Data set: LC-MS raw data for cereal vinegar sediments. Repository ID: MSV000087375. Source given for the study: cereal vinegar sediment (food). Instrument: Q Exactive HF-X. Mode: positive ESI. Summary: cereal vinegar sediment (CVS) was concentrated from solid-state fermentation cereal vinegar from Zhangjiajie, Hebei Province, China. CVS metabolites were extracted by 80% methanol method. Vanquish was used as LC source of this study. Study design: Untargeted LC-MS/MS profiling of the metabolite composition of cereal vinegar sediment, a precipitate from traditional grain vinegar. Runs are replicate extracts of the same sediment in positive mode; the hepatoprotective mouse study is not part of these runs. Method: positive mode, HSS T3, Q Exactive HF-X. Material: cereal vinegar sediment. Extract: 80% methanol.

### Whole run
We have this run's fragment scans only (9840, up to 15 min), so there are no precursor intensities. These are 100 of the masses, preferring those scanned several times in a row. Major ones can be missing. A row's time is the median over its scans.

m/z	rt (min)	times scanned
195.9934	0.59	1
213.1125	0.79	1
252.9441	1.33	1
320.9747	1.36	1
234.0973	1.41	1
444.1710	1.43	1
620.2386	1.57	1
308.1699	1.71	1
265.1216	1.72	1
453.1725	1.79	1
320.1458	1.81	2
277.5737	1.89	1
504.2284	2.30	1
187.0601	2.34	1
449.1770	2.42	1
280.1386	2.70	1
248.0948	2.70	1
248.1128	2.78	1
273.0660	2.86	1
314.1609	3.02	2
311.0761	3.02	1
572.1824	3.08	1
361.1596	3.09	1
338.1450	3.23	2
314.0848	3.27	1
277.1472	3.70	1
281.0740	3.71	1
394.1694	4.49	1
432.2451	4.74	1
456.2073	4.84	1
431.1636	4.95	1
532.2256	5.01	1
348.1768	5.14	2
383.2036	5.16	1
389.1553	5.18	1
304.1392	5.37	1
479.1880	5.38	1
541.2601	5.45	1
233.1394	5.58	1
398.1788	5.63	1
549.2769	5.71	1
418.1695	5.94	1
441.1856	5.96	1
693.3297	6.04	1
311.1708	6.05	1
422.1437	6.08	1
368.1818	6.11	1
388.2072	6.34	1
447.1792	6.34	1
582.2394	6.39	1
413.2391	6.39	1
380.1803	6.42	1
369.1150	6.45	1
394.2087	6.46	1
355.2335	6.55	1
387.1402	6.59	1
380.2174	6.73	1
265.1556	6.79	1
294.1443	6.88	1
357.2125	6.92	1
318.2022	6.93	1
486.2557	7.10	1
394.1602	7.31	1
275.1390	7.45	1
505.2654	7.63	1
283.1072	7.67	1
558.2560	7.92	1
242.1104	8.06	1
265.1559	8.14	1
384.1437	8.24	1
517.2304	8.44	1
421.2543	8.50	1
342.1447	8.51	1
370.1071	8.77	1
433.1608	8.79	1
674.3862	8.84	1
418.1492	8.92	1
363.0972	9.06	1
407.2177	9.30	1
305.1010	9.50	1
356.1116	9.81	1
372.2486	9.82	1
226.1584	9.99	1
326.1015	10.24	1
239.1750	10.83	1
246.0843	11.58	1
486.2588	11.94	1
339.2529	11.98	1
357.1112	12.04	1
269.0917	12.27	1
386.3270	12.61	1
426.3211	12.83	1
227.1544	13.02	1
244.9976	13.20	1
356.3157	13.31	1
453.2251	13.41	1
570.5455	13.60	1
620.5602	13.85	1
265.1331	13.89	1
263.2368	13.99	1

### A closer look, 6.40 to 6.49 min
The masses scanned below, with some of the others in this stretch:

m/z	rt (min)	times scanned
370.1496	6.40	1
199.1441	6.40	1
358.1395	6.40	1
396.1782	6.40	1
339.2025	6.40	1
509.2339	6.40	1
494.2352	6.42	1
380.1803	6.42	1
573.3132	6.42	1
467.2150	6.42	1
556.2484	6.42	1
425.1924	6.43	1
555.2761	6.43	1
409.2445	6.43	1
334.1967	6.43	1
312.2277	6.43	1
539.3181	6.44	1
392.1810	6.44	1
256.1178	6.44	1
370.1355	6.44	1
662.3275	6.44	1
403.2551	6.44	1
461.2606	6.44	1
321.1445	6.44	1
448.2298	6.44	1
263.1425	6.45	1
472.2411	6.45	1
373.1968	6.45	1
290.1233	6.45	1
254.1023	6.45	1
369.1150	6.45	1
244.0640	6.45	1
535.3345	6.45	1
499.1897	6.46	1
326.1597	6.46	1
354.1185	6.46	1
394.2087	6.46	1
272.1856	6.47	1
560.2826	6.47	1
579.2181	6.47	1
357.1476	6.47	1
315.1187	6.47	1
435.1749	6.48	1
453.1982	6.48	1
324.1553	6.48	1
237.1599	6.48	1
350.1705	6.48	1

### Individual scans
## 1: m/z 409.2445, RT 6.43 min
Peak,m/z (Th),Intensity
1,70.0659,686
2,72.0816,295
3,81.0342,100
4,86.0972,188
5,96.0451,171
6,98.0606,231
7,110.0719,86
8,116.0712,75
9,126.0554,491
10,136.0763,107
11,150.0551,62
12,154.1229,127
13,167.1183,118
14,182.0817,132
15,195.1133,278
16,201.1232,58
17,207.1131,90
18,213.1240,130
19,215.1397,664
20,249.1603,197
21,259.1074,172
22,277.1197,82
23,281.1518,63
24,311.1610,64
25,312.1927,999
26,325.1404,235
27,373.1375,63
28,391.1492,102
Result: Ion C20H33N4O5+, likely [M+H]+ of C20H32N4O5; structure open. Likely class: Polypeptides.
Peaks: 312.1927 C15H26N3O4+ (C5H7NO lost); 311.1610 C15H23N2O5+ (C5H10N2 lost); 281.1518 C14H21N2O4+; 277.1197 C14H17N2O4+; 249.1603 C14H21N2O2+; 215.1397 C10H19N2O3+; 213.1240 C10H17N2O3+; 207.1131 C11H15N2O2+; 195.1133 C10H15N2O2+; 182.0817 C9H12NO3+; 167.1183 C9H15N2O+; 154.1229 C9H16NO+; 150.0551 C8H8NO2+; 136.0763 C8H10NO+; 126.0554 C6H8NO2+; 116.0712 C5H10NO2+; 110.0719 C5H8N3+; 98.0606 C5H8NO+; 96.0451 C5H6NO+; 86.0972 C5H12N+; 81.0342 C5H5O+; 72.0816 C4H10N+; 70.0659 C4H8N+

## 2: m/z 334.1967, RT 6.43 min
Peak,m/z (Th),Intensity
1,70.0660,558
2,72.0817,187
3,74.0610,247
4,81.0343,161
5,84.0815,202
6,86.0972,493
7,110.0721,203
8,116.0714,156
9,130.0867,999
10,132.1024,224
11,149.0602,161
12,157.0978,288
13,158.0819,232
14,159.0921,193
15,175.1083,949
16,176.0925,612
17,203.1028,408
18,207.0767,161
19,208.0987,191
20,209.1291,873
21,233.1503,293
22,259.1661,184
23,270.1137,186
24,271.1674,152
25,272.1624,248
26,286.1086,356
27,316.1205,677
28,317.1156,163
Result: Ion C14H28N3O6+, likely [M+H]+ of C14H27N3O6; structure open.
Peaks: 272.1624 C12H22N3O4+ (C2H6O2 lost); 271.1674 C13H23N2O4+ (CH5NO2 lost); 259.1661 C12H23N2O4+ (C2H5NO2 lost); 233.1503 C10H21N2O4+; 209.1291 C11H17N2O2+; 208.0987 C11H14NO3+; 203.1028 C8H15N2O4+; 176.0925 C7H14NO4+; 175.1083 C7H15N2O3+; 159.0921 C10H11N2+; 158.0819 C7H12NO3+; 157.0978 C7H13N2O2+; 149.0602 C9H9O2+; 132.1024 C6H14NO2+; 130.0867 C6H12NO2+; 116.0714 C5H10NO2+; 110.0721 C5H8N3+; 86.0972 C5H12N+; 84.0815 C5H10N+; 81.0343 C5H5O+; 74.0610 C3H8NO+; 72.0817 C4H10N+; 70.0660 C4H8N+

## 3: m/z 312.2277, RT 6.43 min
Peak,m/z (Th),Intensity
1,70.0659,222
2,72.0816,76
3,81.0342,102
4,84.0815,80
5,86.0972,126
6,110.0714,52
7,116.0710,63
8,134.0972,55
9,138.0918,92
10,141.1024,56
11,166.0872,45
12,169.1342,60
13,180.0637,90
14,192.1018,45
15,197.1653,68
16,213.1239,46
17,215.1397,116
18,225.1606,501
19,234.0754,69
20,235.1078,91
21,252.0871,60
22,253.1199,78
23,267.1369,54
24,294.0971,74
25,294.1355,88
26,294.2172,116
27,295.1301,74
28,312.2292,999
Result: Best ion formula, uncertain: C16H30N3O3+.
Peaks: 312.2292 precursor; 225.1606 C12H21N2O2+ (C4H9NO lost); 215.1397 C10H19N2O3+ (C6H11N lost); 213.1239 C10H17N2O3+ (C6H13N lost); 197.1653 C11H21N2O+; 169.1342 C9H17N2O+; 166.0872 C9H12NO2+; 141.1024 C7H13N2O+; 138.0918 C8H12NO+; 134.0972 C9H12N+; 116.0710 C5H10NO2+; 110.0714 C5H8N3+; 86.0972 C5H12N+; 84.0815 C5H10N+; 81.0342 C5H5O+; 72.0816 C4H10N+; 70.0659 C4H8N+

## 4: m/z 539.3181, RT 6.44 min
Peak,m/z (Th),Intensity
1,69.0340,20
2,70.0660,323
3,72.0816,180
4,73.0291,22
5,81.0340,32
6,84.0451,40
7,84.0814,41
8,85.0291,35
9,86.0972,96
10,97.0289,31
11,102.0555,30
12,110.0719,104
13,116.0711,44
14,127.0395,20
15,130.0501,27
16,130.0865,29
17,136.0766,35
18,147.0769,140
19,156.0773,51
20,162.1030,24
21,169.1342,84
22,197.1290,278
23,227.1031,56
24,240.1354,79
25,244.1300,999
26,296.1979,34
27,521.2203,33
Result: [M+H]+ of C25H42N6O7; a weak lead is CC(C)C(N)C(=O)N1CCCC1C(=O)NC(C(=O)N1CCCC1C(=O)NC(CCC(N)=O)C(=O)O)C(C)C or something close to it.
Peaks: 244.1300 C10H18N3O4+; 240.1354 C11H18N3O3+; 227.1031 C10H15N2O4+; 197.1290 C10H17N2O2+; 169.1342 C9H17N2O+; 156.0773 C6H10N3O2+; 147.0769 C5H11N2O3+; 116.0711 C5H10NO2+; 110.0719 C5H8N3+; 86.0972 C5H12N+; 84.0814 C5H10N+; 84.0451 C4H6NO+; 72.0816 C4H10N+; 70.0660 C4H8N+

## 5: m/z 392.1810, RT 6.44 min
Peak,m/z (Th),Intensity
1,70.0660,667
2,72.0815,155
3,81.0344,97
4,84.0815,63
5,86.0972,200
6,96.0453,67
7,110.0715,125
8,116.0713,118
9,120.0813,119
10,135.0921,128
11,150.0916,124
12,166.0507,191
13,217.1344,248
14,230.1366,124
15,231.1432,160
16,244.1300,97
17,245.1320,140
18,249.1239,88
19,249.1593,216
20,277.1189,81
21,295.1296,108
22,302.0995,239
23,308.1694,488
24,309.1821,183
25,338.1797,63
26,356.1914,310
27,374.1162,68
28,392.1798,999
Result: Low-mass fragments fit 150.0916 C9H12NO+, 135.0921 C8H11N2+, 120.0813 C8H10N+, 116.0713 C5H10NO2+, 110.0715 C5H8N3+, 96.0453 C5H6NO+, 86.0972 C5H12N+, 84.0815 C5H10N+, 81.0344 C5H5O+, 72.0815 C4H10N+, 70.0660 C4H8N+. Often a marker: 120.0813 (phenylalanine immonium), 110.0715 (histidine immonium), 86.0972 (leucine or isoleucine immonium); isomers are possible. Formula: undetermined. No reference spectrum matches.

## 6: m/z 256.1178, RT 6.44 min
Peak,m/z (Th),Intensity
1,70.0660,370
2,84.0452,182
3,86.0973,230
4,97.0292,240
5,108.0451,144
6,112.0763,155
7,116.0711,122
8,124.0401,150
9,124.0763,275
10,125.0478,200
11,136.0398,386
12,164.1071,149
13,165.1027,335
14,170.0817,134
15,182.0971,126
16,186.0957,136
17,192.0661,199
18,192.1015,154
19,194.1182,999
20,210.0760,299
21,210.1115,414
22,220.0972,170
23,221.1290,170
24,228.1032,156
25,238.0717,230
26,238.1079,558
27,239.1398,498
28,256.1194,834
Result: Ion C12H18NO5+, likely [M+H]+ of C12H17NO5; structure open. Likely class: Carboxylic acids and derivatives.
Peaks: 256.1194 precursor; 238.1079 C12H16NO4+ (H2O lost); 220.0972 C12H14NO3+ (2 H2O lost); 194.1182 C11H16NO2+ (CH2O3 lost); 192.0661 C10H10NO3+; 170.0817 C8H12NO3+ (C4H6O2 lost); 164.1071 C10H14NO+ (C2H4O4 lost); 136.0398 C7H6NO2+; 125.0478 C6H7NO2+•; 124.0763 C7H10NO+; 124.0401 C6H6NO2+; 116.0711 C5H10NO2+; 112.0763 C6H10NO+; 108.0451 C6H6NO+; 97.0292 C5H5O2+; 86.0973 C5H12N+; 84.0452 C4H6NO+; 70.0660 C4H8N+

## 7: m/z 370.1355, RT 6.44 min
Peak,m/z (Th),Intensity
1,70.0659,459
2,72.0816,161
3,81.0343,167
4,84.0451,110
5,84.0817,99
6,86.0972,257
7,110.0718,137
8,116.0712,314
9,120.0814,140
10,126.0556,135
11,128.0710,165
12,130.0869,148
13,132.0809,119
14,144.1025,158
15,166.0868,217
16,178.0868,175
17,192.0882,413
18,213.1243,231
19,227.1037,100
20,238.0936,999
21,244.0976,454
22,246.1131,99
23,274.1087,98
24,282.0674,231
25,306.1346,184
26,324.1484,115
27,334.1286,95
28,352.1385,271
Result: Neutral losses: C5H8O4 to 238.0936. Low-mass fragments fit 144.1025 C7H14NO2+, 132.0809 C9H10N+, 130.0869 C6H12NO2+, 128.0710 C6H10NO2+, 126.0556 C6H8NO2+, 120.0814 C8H10N+, 116.0712 C5H10NO2+, 110.0718 C5H8N3+, 86.0972 C5H12N+, 84.0451 C4H6NO+, 81.0343 C5H5O+, 72.0816 C4H10N+, 70.0659 C4H8N+. Often a marker: 86.0972 (leucine or isoleucine immonium), 70.0659 (proline immonium); isomers are possible. Formula candidates: C14H20N5O7+ 0.42. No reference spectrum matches.

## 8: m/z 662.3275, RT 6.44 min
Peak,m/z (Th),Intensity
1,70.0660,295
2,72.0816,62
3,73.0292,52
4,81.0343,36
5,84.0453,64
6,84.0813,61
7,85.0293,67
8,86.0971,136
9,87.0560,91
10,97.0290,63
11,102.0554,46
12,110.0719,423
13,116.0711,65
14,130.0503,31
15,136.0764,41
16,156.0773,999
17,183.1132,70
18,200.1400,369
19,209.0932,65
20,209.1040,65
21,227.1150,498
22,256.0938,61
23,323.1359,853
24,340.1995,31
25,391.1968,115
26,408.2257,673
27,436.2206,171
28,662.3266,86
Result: Low-mass fragments fit 156.0773 C6H10N3O2+, 116.0711 C5H10NO2+, 110.0719 C5H8N3+, 97.0290 C5H5O2+, 87.0560 C3H7N2O+, 86.0971 C5H12N+, 85.0293 C4H5O2+, 84.0813 C5H10N+, 84.0453 C4H6NO+, 73.0292 C3H5O2+, 72.0816 C4H10N+, 70.0660 C4H8N+. Often a marker: 110.0719 (histidine immonium), 70.0660 (proline immonium); isomers are possible. Formula: undetermined. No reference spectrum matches.

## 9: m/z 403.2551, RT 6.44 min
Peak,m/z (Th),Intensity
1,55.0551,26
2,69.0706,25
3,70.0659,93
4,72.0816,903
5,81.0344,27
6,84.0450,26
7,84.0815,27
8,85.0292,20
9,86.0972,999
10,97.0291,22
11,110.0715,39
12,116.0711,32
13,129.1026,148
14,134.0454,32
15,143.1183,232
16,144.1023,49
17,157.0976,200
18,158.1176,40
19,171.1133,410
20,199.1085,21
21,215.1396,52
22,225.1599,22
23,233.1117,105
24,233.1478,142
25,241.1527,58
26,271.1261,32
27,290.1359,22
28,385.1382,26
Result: Ion C18H35N4O6+, likely [M+H]+ of C18H34N4O6; structure open.
Peaks: 241.1527 C7H21N4O5+; 215.1396 C10H19N2O3+; 171.1133 C8H15N2O2+; 158.1176 C8H16NO2+; 157.0976 C7H13N2O2+; 144.1023 C7H14NO2+; 143.1183 C7H15N2O+; 129.1026 C6H13N2O+; 86.0972 C5H12N+; 72.0816 C4H10N+; 70.0659 C4H8N+

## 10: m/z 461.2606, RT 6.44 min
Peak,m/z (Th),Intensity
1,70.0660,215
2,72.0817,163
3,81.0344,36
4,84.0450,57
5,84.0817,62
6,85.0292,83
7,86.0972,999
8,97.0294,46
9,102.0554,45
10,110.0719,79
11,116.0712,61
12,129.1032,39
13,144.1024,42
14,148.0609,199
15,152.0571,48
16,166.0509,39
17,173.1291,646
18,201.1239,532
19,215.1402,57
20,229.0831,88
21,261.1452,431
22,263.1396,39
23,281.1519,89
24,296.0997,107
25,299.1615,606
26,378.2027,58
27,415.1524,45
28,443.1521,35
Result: Ion C20H37N4O8+, likely [M+H]+ of C20H36N4O8; structure open.
Peaks: 299.1615 C14H23N2O5+; 261.1452 C11H21N2O5+; 229.0831 C9H13N2O5+; 215.1402 C10H19N2O3+; 201.1239 C9H17N2O3+; 173.1291 C8H17N2O2+; 148.0609 C5H10NO4+; 144.1024 C7H14NO2+; 116.0712 C5H10NO2+; 110.0719 C5H8N3+; 102.0554 C4H8NO2+; 97.0294 C5H5O2+; 86.0972 C5H12N+; 85.0292 C4H5O2+; 84.0817 C5H10N+; 84.0450 C4H6NO+; 72.0817 C4H10N+; 70.0660 C4H8N+

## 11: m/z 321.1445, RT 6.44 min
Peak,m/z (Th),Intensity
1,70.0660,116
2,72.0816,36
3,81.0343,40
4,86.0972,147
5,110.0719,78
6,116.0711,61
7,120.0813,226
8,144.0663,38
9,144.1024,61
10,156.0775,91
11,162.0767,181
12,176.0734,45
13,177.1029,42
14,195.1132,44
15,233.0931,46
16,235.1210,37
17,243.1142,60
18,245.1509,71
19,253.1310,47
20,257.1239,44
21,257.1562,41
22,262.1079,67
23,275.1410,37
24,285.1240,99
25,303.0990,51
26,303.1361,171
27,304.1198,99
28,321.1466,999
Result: The ion is C16H21N2O5+.
Peaks: 321.1466 precursor; 304.1198 C16H18NO5+ (NH3 lost); 303.1361 C16H19N2O4+ (H2O lost); 285.1240 C16H17N2O3+ (2 H2O lost); 275.1410 C15H19N2O3+ (CH2O2 lost); 262.1079 C14H16NO4+ (C2H5NO lost); 253.1310 C13H19NO4+•; 243.1142 C14H15N2O2+ (C2H6O3 lost); 235.1210 C13H17NO3+•; 233.0931 C12H13N2O3+ (C4H8O2 lost); 195.1132 C10H15N2O2+; 177.1029 C10H13N2O+; 162.0767 C6H12NO4+; 144.1024 C7H14NO2+; 144.0663 C6H10NO3+; 120.0813 C8H10N+; 116.0711 C5H10NO2+; 86.0972 C5H12N+; 81.0343 C5H5O+; 72.0816 C4H10N+; 70.0660 C4H8N+

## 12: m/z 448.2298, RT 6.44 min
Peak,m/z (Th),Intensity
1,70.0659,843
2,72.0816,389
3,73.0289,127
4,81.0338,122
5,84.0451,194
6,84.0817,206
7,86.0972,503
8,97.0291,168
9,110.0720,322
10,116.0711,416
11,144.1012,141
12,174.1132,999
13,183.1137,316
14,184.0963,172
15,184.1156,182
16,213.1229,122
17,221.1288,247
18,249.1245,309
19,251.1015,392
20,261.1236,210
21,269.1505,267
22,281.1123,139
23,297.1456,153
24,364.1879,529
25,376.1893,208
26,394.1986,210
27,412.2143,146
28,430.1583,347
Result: Low-mass fragments fit 174.1132 C8H16NO3+, 116.0711 C5H10NO2+, 110.0720 C5H8N3+, 97.0291 C5H5O2+, 86.0972 C5H12N+, 84.0817 C5H10N+, 84.0451 C4H6NO+, 81.0338 C5H5O+, 73.0289 C3H5O2+, 72.0816 C4H10N+, 70.0659 C4H8N+. Often a marker: 110.0720 (histidine immonium), 86.0972 (leucine or isoleucine immonium), 84.0817 (lysine or pipecolate immonium); isomers are possible. Formula: undetermined. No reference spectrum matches.

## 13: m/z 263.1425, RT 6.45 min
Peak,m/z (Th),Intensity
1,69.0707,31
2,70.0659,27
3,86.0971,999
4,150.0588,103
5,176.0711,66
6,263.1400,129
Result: The ion is C11H23N2O3S+. Likely class: Carboxylic acids and derivatives.
Peaks: 150.0588 C5H12NO2S+; 86.0971 C5H12N+

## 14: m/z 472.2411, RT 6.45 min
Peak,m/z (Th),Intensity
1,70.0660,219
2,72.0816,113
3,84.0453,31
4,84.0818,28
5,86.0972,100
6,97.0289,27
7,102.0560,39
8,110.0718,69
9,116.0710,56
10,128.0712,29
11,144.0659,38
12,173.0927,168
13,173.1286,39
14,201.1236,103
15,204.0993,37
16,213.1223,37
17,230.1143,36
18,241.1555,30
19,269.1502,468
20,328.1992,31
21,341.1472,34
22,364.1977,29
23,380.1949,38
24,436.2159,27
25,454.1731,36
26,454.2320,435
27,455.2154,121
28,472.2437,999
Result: Neutral losses: H2O to 454.2320. Low-mass fragments fit 173.0927 C7H13N2O3+, 144.0659 C6H10NO3+, 128.0712 C6H10NO2+, 116.0710 C5H10NO2+, 110.0718 C5H8N3+, 97.0289 C5H5O2+, 86.0972 C5H12N+, 84.0453 C4H6NO+, 72.0816 C4H10N+, 70.0660 C4H8N+. Often a marker: 86.0972 (leucine or isoleucine immonium), 70.0660 (proline immonium); isomers are possible. Formula candidates: C20H34N5O8+ 0.27; C21H38N5O3S2+ 0.12. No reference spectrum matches.

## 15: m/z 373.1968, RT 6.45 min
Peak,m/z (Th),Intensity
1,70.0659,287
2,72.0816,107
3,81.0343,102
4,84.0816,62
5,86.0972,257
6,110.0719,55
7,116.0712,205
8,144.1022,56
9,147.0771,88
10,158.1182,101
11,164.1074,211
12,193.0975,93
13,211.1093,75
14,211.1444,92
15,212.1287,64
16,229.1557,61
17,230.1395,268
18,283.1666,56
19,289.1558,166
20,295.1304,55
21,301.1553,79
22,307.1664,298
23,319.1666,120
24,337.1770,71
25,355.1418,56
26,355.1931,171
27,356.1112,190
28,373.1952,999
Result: Neutral losses: 2 H2O to 337.1770, 3 H2O to 319.1666, C6H10O5 to 211.1444. Low-mass fragments fit 164.1074 C10H14NO+, 158.1182 C8H16NO2+, 147.0771 C5H11N2O3+, 144.1022 C7H14NO2+, 116.0712 C5H10NO2+, 110.0719 C5H8N3+, 86.0972 C5H12N+, 84.0816 C5H10N+, 81.0343 C5H5O+, 72.0816 C4H10N+, 70.0659 C4H8N+. Often a marker: 110.0719 (histidine immonium), 86.0972 (leucine or isoleucine immonium), 84.0816 (lysine or pipecolate immonium); isomers are possible. Formula candidates: C17H29N2O7+ 0.50. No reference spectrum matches.

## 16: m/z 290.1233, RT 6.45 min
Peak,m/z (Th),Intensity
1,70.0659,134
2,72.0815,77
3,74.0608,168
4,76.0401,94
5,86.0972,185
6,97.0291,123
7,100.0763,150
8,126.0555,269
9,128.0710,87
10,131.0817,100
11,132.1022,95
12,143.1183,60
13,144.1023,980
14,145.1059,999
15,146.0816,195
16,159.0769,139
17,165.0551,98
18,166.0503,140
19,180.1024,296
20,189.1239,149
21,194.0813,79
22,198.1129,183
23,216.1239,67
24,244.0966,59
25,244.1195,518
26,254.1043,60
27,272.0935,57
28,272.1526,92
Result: Ion C12H20NO7+, likely [M+H]+ of C12H19NO7; structure open.
Peaks: 254.1043 C12H16NO5+ (2 H2O lost); 244.1195 C11H18NO5+ (CH2O2 lost); 216.1239 C10H18NO4+ (C2H2O3 lost); 198.1129 C10H16NO3+ (C2H4O4 lost); 194.0813 C10H12NO3+; 180.1024 C10H14NO2+; 165.0551 C9H9O3+; 146.0816 C6H12NO3+; 144.1023 C7H14NO2+; 132.1022 C6H14NO2+; 128.0710 C6H10NO2+; 126.0555 C6H8NO2+; 100.0763 C5H10NO+; 97.0291 C5H5O2+; 86.0972 C5H12N+; 76.0401 C2H6NO2+; 74.0608 C3H8NO+; 72.0815 C4H10N+; 70.0659 C4H8N+

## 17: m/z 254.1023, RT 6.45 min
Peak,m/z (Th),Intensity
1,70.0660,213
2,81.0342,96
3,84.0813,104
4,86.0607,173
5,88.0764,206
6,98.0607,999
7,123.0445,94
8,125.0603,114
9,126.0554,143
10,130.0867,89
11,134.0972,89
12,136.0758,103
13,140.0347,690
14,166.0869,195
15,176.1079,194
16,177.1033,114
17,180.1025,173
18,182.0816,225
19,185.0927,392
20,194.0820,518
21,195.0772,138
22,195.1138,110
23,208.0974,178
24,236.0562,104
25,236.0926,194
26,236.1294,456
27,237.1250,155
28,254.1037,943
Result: Ion C12H16NO5+, likely [M+H]+ of C12H15NO5; structure open.
Peaks: 254.1037 precursor; 236.0926 C12H14NO4+ (H2O lost); 208.0974 C11H14NO3+ (CH2O2 lost); 194.0820 C10H12NO3+ (C2H4O2 lost); 182.0816 C9H12NO3+ (C3H4O2 lost); 180.1025 C10H14NO2+ (C2H2O3 lost); 176.1079 C11H14NO+ (CH2O4 lost); 166.0869 C9H12NO2+ (C3H4O3 lost); 140.0347 C6H6NO3+; 136.0758 C8H10NO+; 134.0972 C9H12N+; 130.0867 C6H12NO2+; 126.0554 C6H8NO2+; 125.0603 C7H9O2+; 123.0445 C7H7O2+; 98.0607 C5H8NO+; 88.0764 C4H10NO+; 86.0607 C4H8NO+; 84.0813 C5H10N+; 81.0342 C5H5O+; 70.0660 C4H8N+

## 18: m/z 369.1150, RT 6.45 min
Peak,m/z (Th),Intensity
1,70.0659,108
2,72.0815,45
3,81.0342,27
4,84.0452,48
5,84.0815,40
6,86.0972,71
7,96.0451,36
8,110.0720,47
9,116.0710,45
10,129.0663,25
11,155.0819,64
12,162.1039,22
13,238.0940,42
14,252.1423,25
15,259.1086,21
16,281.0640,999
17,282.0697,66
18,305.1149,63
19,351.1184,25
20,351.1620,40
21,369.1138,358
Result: Low-mass fragments fit 155.0819 C7H11N2O2+, 86.0972 C5H12N+, 70.0659 C4H8N+. Formula candidates: C13H17N6O7+ 0.34. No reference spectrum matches.

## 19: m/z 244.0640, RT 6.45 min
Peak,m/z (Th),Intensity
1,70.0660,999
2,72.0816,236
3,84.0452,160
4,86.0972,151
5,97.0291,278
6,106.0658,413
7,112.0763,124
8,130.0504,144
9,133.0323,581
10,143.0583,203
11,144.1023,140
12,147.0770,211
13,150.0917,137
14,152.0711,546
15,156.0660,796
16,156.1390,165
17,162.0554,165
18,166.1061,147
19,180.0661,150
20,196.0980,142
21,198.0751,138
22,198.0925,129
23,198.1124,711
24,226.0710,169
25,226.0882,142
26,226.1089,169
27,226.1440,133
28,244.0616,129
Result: Low-mass fragments fit 156.0660 C7H10NO3+, 152.0711 C8H10NO2+, 150.0917 C9H12NO+, 130.0504 C5H8NO3+, 112.0763 C6H10NO+, 106.0658 C7H8N+, 97.0291 C5H5O2+, 86.0972 C5H12N+, 84.0452 C4H6NO+, 72.0816 C4H10N+, 70.0660 C4H8N+. Often a marker: 86.0972 (leucine or isoleucine immonium), 84.0452 (glutamate or glutamine fragment), 70.0660 (proline immonium); isomers are possible. Formula: undetermined. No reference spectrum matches.

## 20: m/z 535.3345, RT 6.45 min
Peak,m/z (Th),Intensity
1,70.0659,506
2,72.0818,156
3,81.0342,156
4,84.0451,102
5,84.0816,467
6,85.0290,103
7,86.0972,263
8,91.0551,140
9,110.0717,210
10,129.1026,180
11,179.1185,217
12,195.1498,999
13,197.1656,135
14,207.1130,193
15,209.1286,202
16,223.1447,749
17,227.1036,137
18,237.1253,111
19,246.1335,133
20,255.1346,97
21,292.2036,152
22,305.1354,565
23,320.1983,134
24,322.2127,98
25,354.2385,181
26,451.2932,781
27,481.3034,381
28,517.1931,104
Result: Low-mass fragments fit 129.1026 C6H13N2O+, 110.0717 C5H8N3+, 91.0551 C7H7+, 86.0972 C5H12N+, 85.0290 C4H5O2+, 84.0816 C5H10N+, 84.0451 C4H6NO+, 81.0342 C5H5O+, 70.0659 C4H8N+. Often a marker: 110.0717 (histidine immonium), 86.0972 (leucine or isoleucine immonium), 84.0816 (lysine or pipecolate immonium); isomers are possible. Formula: undetermined. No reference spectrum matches.

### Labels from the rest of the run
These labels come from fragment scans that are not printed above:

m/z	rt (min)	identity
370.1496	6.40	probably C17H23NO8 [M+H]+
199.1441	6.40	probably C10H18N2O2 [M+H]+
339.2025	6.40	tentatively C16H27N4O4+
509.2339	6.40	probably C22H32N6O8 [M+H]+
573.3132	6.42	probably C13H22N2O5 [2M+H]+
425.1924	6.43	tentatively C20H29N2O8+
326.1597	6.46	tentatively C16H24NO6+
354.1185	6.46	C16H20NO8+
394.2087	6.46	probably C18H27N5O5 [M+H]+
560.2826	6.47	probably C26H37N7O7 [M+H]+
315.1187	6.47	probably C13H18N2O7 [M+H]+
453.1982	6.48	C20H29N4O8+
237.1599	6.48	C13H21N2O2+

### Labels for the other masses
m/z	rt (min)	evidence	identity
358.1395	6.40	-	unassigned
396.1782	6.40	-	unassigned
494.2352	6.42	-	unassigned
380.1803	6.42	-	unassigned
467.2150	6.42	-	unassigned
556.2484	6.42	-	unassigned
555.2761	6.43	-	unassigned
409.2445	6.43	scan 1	probably C20H32N4O5 [M+H]+
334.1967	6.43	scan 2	probably C14H27N3O6 [M+H]+
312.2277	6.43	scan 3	tentatively C16H30N3O3+
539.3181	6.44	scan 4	tentatively CC(C)C(N)C(=O)N1CCCC1C(=O)NC(C(=O)N1CCCC1C(=O)NC(CCC(N)=O)C(=O)O)C(C)C or an isomer, C25H42N6O7 [M+H]+
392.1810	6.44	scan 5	unassigned
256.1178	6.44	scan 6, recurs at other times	probably C12H17NO5 [M+H]+ (perhaps background, or a peak's tail)
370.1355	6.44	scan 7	unassigned
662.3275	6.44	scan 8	unassigned
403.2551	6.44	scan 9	probably C18H34N4O6 [M+H]+
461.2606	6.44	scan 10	probably C20H36N4O8 [M+H]+
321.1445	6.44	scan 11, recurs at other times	C16H21N2O5+ (perhaps background, or a peak's tail)
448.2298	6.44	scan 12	unassigned
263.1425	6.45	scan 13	C11H23N2O3S+
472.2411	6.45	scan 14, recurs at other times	unassigned (perhaps background, or a peak's tail)
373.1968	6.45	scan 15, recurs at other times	unassigned (perhaps background, or a peak's tail)
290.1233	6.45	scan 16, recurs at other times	probably C12H19NO7 [M+H]+ (perhaps background, or a peak's tail)
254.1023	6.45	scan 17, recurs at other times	probably C12H15NO5 [M+H]+ (perhaps background, or a peak's tail)
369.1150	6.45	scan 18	unassigned
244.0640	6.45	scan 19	unassigned
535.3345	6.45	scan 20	unassigned
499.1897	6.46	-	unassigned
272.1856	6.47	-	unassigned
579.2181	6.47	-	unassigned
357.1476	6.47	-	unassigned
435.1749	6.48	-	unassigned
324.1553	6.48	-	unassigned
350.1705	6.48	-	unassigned